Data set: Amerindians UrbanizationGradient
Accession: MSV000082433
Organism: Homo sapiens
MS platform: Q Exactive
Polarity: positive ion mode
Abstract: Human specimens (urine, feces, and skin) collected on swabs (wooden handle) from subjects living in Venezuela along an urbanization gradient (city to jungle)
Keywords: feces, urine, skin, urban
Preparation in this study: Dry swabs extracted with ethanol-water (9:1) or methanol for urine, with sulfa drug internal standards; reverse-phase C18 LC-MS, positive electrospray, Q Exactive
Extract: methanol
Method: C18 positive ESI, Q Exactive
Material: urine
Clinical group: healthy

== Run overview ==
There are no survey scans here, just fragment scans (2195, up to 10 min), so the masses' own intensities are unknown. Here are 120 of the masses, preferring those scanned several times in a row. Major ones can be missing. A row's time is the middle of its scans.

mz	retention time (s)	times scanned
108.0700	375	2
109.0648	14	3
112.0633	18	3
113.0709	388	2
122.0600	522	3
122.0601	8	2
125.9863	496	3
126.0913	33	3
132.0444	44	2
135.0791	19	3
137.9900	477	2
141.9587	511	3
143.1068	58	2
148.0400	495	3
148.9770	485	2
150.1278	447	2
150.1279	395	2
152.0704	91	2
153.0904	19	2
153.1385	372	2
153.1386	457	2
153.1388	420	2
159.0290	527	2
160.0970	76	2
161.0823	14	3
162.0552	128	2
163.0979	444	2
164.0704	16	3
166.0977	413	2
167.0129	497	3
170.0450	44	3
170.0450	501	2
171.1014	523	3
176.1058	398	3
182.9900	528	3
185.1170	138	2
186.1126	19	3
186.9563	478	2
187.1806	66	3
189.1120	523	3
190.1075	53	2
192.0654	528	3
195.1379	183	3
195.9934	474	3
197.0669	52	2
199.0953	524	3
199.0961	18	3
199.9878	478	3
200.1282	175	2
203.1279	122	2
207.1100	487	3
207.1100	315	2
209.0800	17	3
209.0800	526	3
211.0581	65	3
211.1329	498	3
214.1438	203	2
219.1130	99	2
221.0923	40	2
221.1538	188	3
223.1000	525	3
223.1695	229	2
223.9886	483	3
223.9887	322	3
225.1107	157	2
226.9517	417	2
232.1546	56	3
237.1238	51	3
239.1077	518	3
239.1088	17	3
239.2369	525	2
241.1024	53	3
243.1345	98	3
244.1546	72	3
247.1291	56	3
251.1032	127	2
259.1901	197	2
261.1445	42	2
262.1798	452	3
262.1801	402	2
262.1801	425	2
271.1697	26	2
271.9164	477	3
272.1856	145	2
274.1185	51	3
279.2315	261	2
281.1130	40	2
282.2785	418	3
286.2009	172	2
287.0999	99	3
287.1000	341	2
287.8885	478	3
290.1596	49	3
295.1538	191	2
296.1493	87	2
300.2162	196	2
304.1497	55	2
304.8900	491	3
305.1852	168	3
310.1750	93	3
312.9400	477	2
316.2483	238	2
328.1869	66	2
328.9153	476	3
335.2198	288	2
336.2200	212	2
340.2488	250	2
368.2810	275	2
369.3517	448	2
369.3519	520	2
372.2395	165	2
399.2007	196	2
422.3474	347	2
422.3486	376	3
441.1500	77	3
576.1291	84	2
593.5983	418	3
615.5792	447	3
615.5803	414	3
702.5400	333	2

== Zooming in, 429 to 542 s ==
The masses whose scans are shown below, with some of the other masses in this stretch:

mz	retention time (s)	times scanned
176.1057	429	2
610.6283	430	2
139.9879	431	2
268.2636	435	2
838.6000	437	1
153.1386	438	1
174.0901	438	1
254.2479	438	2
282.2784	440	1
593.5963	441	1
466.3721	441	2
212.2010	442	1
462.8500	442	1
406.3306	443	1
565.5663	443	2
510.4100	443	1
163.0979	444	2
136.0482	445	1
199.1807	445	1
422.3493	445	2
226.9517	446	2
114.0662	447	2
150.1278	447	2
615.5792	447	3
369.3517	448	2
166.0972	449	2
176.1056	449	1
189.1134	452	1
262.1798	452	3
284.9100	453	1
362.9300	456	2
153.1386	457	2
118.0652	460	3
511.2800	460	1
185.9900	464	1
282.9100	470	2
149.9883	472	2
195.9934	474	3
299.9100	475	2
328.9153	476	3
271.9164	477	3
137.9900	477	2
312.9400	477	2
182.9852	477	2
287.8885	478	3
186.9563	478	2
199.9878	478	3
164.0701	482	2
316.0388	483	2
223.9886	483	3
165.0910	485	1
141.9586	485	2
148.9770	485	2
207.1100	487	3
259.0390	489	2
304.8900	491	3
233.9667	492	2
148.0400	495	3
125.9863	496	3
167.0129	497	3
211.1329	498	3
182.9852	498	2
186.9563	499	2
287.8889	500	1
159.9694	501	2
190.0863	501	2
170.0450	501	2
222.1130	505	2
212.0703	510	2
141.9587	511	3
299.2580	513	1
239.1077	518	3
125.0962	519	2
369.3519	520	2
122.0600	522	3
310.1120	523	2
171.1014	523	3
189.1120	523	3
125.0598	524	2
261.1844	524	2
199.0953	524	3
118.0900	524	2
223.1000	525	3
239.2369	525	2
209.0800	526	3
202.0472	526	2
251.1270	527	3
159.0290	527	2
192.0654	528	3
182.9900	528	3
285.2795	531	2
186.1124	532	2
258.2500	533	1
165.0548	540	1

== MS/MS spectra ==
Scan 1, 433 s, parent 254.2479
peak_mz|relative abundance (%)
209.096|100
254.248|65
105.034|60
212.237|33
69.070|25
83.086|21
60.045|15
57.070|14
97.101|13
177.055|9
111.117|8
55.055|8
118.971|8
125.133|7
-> Composition C16H32NO+; not identified further. This scan alone may not settle the call.

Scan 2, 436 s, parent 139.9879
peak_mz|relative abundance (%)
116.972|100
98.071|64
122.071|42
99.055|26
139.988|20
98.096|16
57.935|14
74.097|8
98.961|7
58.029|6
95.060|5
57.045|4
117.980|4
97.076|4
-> Reads as inorganic or metal-containing ion. This scan alone may not settle the call. (p = 0.78)

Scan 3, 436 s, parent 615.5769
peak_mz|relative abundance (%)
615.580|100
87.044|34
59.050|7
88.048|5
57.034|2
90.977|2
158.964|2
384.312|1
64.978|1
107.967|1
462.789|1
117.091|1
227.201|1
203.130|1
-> Ion C38H76N2NaO2+, likely [M+Na]+ of C38H76N2O2; structure open. Another ion of the same compound would help confirm this. (p = 0.71).
Peak formulas, by exact mass:
57.034 C3H5O+
59.050 C3H7O+
87.044 C4H7O2+
615.580 C38H76N2NaO2+ precursor

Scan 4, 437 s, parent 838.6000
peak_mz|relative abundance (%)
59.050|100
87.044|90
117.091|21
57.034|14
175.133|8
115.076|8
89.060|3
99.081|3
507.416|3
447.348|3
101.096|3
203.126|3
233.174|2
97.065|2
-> Ion formula probably C45H85NNaO11+. Another ion of the same compound would help confirm this. (p = 0.60).
Peak formulas, by exact mass:
57.034 C3H5O+
59.050 C3H7O+
87.044 C4H7O2+
115.076 C6H11O2+
117.091 C6H13O2+
175.133 C9H19O3+

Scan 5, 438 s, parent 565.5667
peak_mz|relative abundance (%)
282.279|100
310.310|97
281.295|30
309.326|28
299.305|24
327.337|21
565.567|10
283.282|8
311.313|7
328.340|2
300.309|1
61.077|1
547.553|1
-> Likely N-[2-(hexadecanoylamino)ethyl]octadecanamide, CCCCCCCCCCCCCCCCCC(=O)NCCNC(=O)CCCCCCCCCCCCCCC or a close isomer (C36H72N2O2, [M+H]+). (p = 0.73). Class: Fatty Acyls.
Peak formulas, by exact mass:
281.295 C18H37N2+
282.279 C18H36NO+
299.305 C18H39N2O+
309.326 C20H41N2+
310.310 C20H40NO+
327.337 C20H43N2O+
565.567 C36H73N2O2+ precursor

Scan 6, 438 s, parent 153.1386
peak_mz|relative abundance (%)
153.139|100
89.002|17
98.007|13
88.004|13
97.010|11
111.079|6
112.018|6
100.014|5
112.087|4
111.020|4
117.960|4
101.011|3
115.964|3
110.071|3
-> Composition C9H17N2+; not identified further. Another ion of the same compound would help confirm this.

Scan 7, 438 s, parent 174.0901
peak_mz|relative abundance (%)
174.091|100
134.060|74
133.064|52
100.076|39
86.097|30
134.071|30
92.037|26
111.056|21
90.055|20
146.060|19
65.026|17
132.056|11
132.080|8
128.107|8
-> Neutral losses: C2H2O to 132.080. Low-mass fragments fit 134.071 C7H8N3+, 132.080 C9H10N+, 100.076 C5H10NO+, 86.097 C5H12N+. Possible markers: 86.097 (leucine or isoleucine immonium).

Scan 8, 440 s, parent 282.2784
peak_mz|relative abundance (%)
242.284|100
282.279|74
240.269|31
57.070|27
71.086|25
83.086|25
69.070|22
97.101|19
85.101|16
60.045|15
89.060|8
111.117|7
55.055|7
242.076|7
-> Ion formula probably C18H36NO+. Possibly formed in the source. (p = 0.61).
Peak formulas, by exact mass:
55.055 C4H7+
57.070 C4H9+
60.045 C2H6NO+
69.070 C5H9+
71.086 C5H11+
83.086 C6H11+
85.101 C6H13+
97.101 C7H13+
111.117 C8H15+
240.269 C16H34N+ (C2H2O lost)
282.279 C18H36NO+ precursor

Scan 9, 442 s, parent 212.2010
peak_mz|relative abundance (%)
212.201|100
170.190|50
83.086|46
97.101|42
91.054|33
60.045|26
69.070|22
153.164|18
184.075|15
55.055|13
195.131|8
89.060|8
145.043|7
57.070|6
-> Neutral losses: C2H2O to 170.190. Ranked ion formulas (unconfirmed): C13H26NO+, score 0.72. The first would be C13H25NO as [M+H]+. If C13H26NO+: peaks explained: 170.190 C11H24N+, 153.164 C11H21+, 97.101 C7H13+, 91.054 C7H7+, 83.086 C6H11+, 69.070 C5H9+, 60.045 C2H6NO+, 57.070 C4H9+, 55.055 C4H7+.

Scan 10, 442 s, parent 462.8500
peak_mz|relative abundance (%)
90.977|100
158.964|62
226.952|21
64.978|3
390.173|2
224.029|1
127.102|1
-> Likely salt cluster ion: C4H8O10Cl2Na6K+. (p = 0.87)

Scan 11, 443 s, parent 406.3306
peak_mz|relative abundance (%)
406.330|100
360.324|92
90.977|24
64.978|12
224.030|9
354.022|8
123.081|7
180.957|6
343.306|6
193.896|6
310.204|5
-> Neutral losses: CH2O2 to 360.324. Low-mass fragments fit 123.081 C8H11O+.

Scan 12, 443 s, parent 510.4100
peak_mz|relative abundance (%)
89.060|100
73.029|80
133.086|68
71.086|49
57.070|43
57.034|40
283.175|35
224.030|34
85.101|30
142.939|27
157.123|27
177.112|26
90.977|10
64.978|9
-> Low-mass fragments fit 157.123 C9H17O2+, 89.060 C4H9O2+, 85.101 C6H13+, 73.029 C3H5O2+, 71.086 C5H11+, 57.070 C4H9+, 57.034 C3H5O+. Possible markers: 89.060 (polyethylene glycol unit).

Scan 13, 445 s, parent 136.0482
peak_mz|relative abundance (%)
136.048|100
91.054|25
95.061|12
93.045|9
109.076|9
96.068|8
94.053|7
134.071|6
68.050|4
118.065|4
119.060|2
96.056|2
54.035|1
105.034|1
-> Composition C4H7N3NaO+; not identified further. Another ion of the same compound would help confirm this.

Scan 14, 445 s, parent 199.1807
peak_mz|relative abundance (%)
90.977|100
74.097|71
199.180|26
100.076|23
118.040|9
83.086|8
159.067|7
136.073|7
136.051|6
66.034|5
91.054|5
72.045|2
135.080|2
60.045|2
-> Ion C11H23N2O+, likely [M+H]+ of C11H22N2O; structure open.

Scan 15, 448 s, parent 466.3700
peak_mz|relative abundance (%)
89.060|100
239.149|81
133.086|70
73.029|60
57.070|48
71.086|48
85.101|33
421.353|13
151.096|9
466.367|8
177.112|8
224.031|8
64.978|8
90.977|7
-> Low-mass fragments fit 133.086 C6H13O3+, 89.060 C4H9O2+, 85.101 C6H13+, 73.029 C3H5O2+, 71.086 C5H11+, 57.070 C4H9+. Possible markers: 133.086 (polyethylene glycol unit), 89.060 (polyethylene glycol unit).

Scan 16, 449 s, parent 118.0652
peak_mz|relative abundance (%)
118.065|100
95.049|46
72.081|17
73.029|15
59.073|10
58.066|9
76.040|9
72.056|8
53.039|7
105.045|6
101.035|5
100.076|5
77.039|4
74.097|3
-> Composition C8H8N+; not identified further.

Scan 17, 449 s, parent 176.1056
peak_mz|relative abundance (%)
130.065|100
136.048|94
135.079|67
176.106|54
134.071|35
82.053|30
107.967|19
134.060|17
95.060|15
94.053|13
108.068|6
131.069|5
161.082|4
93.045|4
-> Ion formula probably C9H15NNaO+. Another ion of the same compound would help confirm this. Some main peaks are unassigned, so the spectrum may be mixed.

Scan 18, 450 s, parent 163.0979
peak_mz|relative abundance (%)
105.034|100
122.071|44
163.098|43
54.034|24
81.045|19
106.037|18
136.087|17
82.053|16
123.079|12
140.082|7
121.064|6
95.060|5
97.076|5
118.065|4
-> Composition C8H11N4+; not identified further. (p = 0.97).
Peak formulas, by exact mass:
54.034 C3H4N+
81.045 C4H5N2+ (C4H6N2 lost)
95.060 C5H7N2+ (C3H4N2 lost)
97.076 C5H9N2+ (C3H2N2 lost)
122.071 C6H8N3+ (C2H3N lost)
123.079 C6H9N3+•
136.087 C7H10N3+ (HCN lost)
163.098 C8H11N4+ precursor

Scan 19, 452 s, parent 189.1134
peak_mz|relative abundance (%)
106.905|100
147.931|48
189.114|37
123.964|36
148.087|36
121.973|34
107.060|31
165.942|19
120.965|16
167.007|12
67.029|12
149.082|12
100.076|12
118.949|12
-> Ion formula probably C10H13N4+. The call may need more than this one scan. Some main peaks are unassigned, so the spectrum may be mixed.

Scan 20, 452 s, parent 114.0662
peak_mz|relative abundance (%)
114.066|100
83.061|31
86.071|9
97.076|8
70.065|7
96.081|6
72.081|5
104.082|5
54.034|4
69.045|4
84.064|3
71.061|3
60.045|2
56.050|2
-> Ion C4H8N3O+, likely [M+H]+ of C4H7N3O; structure open.

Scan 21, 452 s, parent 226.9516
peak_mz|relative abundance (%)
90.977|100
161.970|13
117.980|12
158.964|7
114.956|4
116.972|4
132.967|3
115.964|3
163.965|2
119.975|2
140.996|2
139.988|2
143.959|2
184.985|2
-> Reads as salt cluster ion. (p = 0.80)

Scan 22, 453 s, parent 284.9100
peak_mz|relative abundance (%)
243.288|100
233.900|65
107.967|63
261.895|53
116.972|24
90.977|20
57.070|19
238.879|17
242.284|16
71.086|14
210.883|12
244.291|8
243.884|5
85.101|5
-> Reads as inorganic or metal-containing ion. (p = 0.80)

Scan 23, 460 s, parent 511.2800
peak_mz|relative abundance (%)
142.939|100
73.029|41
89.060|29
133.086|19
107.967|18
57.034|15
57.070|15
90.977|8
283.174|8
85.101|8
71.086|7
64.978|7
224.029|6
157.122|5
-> Low-mass fragments fit 89.060 C4H9O2+, 85.101 C6H13+, 73.029 C3H5O2+, 71.086 C5H11+, 57.070 C4H9+, 57.034 C3H5O+. Possible markers: 89.060 (polyethylene glycol unit).

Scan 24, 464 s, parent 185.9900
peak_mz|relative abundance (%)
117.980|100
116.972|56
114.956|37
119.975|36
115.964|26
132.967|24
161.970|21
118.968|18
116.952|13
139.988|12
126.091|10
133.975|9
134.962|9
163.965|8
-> Reads as inorganic or metal-containing ion. (p = 0.80)

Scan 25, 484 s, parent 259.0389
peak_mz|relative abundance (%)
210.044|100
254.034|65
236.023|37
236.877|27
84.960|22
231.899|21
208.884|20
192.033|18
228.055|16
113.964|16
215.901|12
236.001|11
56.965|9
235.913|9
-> No confident match or formula.

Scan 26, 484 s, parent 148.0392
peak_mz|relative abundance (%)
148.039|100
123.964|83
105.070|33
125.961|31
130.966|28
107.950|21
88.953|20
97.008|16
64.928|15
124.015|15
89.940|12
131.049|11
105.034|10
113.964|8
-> Ion formula probably C8H6NO2+. The call may need more than this one scan. Some main peaks are unassigned, so the spectrum may be mixed.

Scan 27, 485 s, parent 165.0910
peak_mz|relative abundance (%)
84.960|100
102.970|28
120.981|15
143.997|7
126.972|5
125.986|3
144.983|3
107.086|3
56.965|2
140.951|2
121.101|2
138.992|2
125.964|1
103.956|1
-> Ion formula probably C10H13O2+. The call may need more than this one scan. Some main peaks are unassigned, so the spectrum may be mixed.

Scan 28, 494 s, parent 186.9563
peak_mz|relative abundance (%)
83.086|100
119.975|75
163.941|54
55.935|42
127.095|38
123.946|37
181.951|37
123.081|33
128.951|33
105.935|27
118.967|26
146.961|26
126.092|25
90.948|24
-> Reads as inorganic or metal-containing ion. (p = 0.80)

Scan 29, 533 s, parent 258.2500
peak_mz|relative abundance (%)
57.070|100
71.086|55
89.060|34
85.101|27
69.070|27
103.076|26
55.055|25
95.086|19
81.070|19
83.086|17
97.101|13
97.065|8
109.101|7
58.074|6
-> Low-mass fragments fit 57.070 C4H9+, 55.055 C4H7+.

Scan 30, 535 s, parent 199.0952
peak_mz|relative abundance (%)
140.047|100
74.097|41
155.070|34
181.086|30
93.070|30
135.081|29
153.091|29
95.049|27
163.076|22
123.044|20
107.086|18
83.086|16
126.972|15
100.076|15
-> Ion formula probably C10H15O4+. (p = 0.86).
Peak formulas, by exact mass:
83.086 C6H11+
93.070 C7H9+
95.049 C6H7O+
107.086 C8H11+ (C2H4O4 lost)
123.044 C7H7O2+ (C3H8O2 lost)
135.081 C9H11O+ (CH2O2 + H2O lost)
140.047 C7H8O3+•
153.091 C9H13O2+ (CH2O2 lost)
155.070 C8H11O3+ (C2H4O lost)
163.076 C10H11O2+ (2 H2O lost)
181.086 C10H13O3+ (H2O lost)

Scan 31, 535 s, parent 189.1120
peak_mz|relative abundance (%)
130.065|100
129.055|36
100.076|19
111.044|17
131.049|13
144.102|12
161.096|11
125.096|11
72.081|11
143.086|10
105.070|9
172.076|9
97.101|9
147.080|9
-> Ion C9H17O4+, likely [M+H]+ of C9H16O4; structure open. Some main peaks are unassigned, so the spectrum may be mixed.

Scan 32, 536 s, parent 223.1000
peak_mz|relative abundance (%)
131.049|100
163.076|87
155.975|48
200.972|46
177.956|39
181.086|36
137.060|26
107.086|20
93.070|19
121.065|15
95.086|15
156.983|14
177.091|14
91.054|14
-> Low-mass fragments fit 107.086 C8H11+, 95.086 C7H11+, 93.070 C7H9+, 91.054 C7H7+.

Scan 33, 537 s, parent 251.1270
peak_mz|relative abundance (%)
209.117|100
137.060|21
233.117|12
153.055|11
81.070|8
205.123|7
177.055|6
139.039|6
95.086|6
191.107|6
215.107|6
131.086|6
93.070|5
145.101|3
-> Likely magnesium adduct ion: MgC14H17N3+. (p = 0.52)

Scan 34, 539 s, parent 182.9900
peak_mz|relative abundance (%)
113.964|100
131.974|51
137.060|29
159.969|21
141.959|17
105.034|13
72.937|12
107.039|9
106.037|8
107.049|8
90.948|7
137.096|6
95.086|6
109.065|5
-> Reads as inorganic or metal-containing ion. This scan alone may not settle the call. (p = 0.78)

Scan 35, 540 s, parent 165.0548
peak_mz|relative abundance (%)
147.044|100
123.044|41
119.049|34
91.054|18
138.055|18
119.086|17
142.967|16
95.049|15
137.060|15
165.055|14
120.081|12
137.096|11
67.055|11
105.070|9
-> Neutral losses: H2O to 147.044, C2H2O to 123.044, CH2O2 to 119.049, C2H2O3 to 91.054. Ranked ion formulas (unconfirmed): C9H9O3+, score 0.95. The first would be C9H8O3 as [M+H]+. If C9H9O3+: assigned product ions: 147.044 C9H7O2+, 137.060 C8H9O2+, 123.044 C7H7O2+, 119.049 C8H7O+, 95.049 C6H7O+, 91.054 C7H7+, 67.055 C5H7+. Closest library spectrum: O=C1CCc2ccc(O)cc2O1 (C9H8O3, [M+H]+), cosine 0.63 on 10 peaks; too weak to name it.

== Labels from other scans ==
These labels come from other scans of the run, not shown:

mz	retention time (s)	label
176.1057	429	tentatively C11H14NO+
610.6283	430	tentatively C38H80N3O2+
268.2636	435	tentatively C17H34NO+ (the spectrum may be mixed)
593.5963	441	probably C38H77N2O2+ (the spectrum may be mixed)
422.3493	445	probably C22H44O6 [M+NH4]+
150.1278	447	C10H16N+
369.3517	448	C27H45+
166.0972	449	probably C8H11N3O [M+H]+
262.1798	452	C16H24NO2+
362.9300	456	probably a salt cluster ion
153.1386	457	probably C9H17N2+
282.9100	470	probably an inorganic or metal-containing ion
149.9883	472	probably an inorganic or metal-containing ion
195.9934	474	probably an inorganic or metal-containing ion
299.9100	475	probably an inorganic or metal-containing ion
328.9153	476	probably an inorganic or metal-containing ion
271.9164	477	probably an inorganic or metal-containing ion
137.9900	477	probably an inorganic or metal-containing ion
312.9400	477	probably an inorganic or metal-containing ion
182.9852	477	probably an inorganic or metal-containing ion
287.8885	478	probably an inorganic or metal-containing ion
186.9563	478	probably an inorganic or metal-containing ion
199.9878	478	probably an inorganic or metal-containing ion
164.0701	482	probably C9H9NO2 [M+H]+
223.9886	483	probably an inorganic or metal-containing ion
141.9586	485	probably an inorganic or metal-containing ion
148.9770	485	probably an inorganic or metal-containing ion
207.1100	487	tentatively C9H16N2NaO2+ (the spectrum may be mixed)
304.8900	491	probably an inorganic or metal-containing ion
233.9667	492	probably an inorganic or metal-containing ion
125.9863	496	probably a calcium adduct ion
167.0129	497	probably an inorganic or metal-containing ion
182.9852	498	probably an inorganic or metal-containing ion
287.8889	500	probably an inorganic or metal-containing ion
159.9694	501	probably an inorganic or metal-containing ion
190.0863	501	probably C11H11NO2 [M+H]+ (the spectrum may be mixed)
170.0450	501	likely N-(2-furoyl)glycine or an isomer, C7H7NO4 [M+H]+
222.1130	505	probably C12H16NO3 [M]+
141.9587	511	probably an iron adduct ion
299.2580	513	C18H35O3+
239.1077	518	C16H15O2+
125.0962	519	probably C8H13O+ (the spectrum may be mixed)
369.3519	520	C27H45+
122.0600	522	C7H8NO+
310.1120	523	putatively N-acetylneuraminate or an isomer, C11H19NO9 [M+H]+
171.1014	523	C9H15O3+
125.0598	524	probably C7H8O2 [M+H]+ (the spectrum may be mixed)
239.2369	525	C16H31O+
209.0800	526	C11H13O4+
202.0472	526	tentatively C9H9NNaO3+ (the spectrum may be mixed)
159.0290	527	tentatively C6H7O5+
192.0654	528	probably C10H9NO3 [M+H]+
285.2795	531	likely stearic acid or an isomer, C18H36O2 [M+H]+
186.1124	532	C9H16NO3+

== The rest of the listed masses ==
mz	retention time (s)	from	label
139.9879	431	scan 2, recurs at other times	probably an inorganic or metal-containing ion (perhaps background, or a peak's tail)
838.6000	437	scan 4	tentatively C45H85NNaO11+
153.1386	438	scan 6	probably C9H17N2+
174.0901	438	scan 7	unknown
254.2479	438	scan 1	probably C16H32NO+
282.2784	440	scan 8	tentatively C18H36NO+
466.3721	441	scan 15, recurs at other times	unknown (perhaps background, or a peak's tail)
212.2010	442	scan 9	unknown
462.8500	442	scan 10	probably a salt cluster ion
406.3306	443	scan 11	unknown
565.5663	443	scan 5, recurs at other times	likely N-[2-(hexadecanoylamino)ethyl]octadecanamide or an isomer, C36H72N2O2 [M+H]+, usually a lab contaminant (perhaps background, or a peak's tail)
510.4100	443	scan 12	unknown
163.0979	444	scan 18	C8H11N4+
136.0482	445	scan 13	probably C4H7N3NaO+
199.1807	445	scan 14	probably C11H22N2O [M+H]+
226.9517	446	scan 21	probably a salt cluster ion
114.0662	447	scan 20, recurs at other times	probably C4H7N3O [M+H]+ (perhaps background, or a peak's tail)
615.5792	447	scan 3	probably C38H76N2O2 [M+Na]+
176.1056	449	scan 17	tentatively C9H15NNaO+ (the spectrum may be mixed)
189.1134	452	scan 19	tentatively C10H13N4+ (the spectrum may be mixed)
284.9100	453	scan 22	probably an inorganic or metal-containing ion
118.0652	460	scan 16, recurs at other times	probably C8H8N+ (perhaps background, or a peak's tail)
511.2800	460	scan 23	unknown
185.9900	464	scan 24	probably an inorganic or metal-containing ion
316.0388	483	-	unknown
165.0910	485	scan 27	tentatively C10H13O2+ (the spectrum may be mixed)
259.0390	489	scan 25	unknown
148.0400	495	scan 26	tentatively C8H6NO2+ (the spectrum may be mixed)
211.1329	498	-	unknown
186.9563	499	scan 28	probably an inorganic or metal-containing ion
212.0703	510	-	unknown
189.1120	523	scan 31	probably C9H16O4 [M+H]+ (the spectrum may be mixed)
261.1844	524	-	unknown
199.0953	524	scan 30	tentatively C10H15O4+
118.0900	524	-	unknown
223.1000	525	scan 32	unknown
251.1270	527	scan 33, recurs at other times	probably a magnesium adduct ion (perhaps background, or a peak's tail)
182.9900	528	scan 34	probably an inorganic or metal-containing ion
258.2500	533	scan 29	unknown
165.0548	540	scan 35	unknown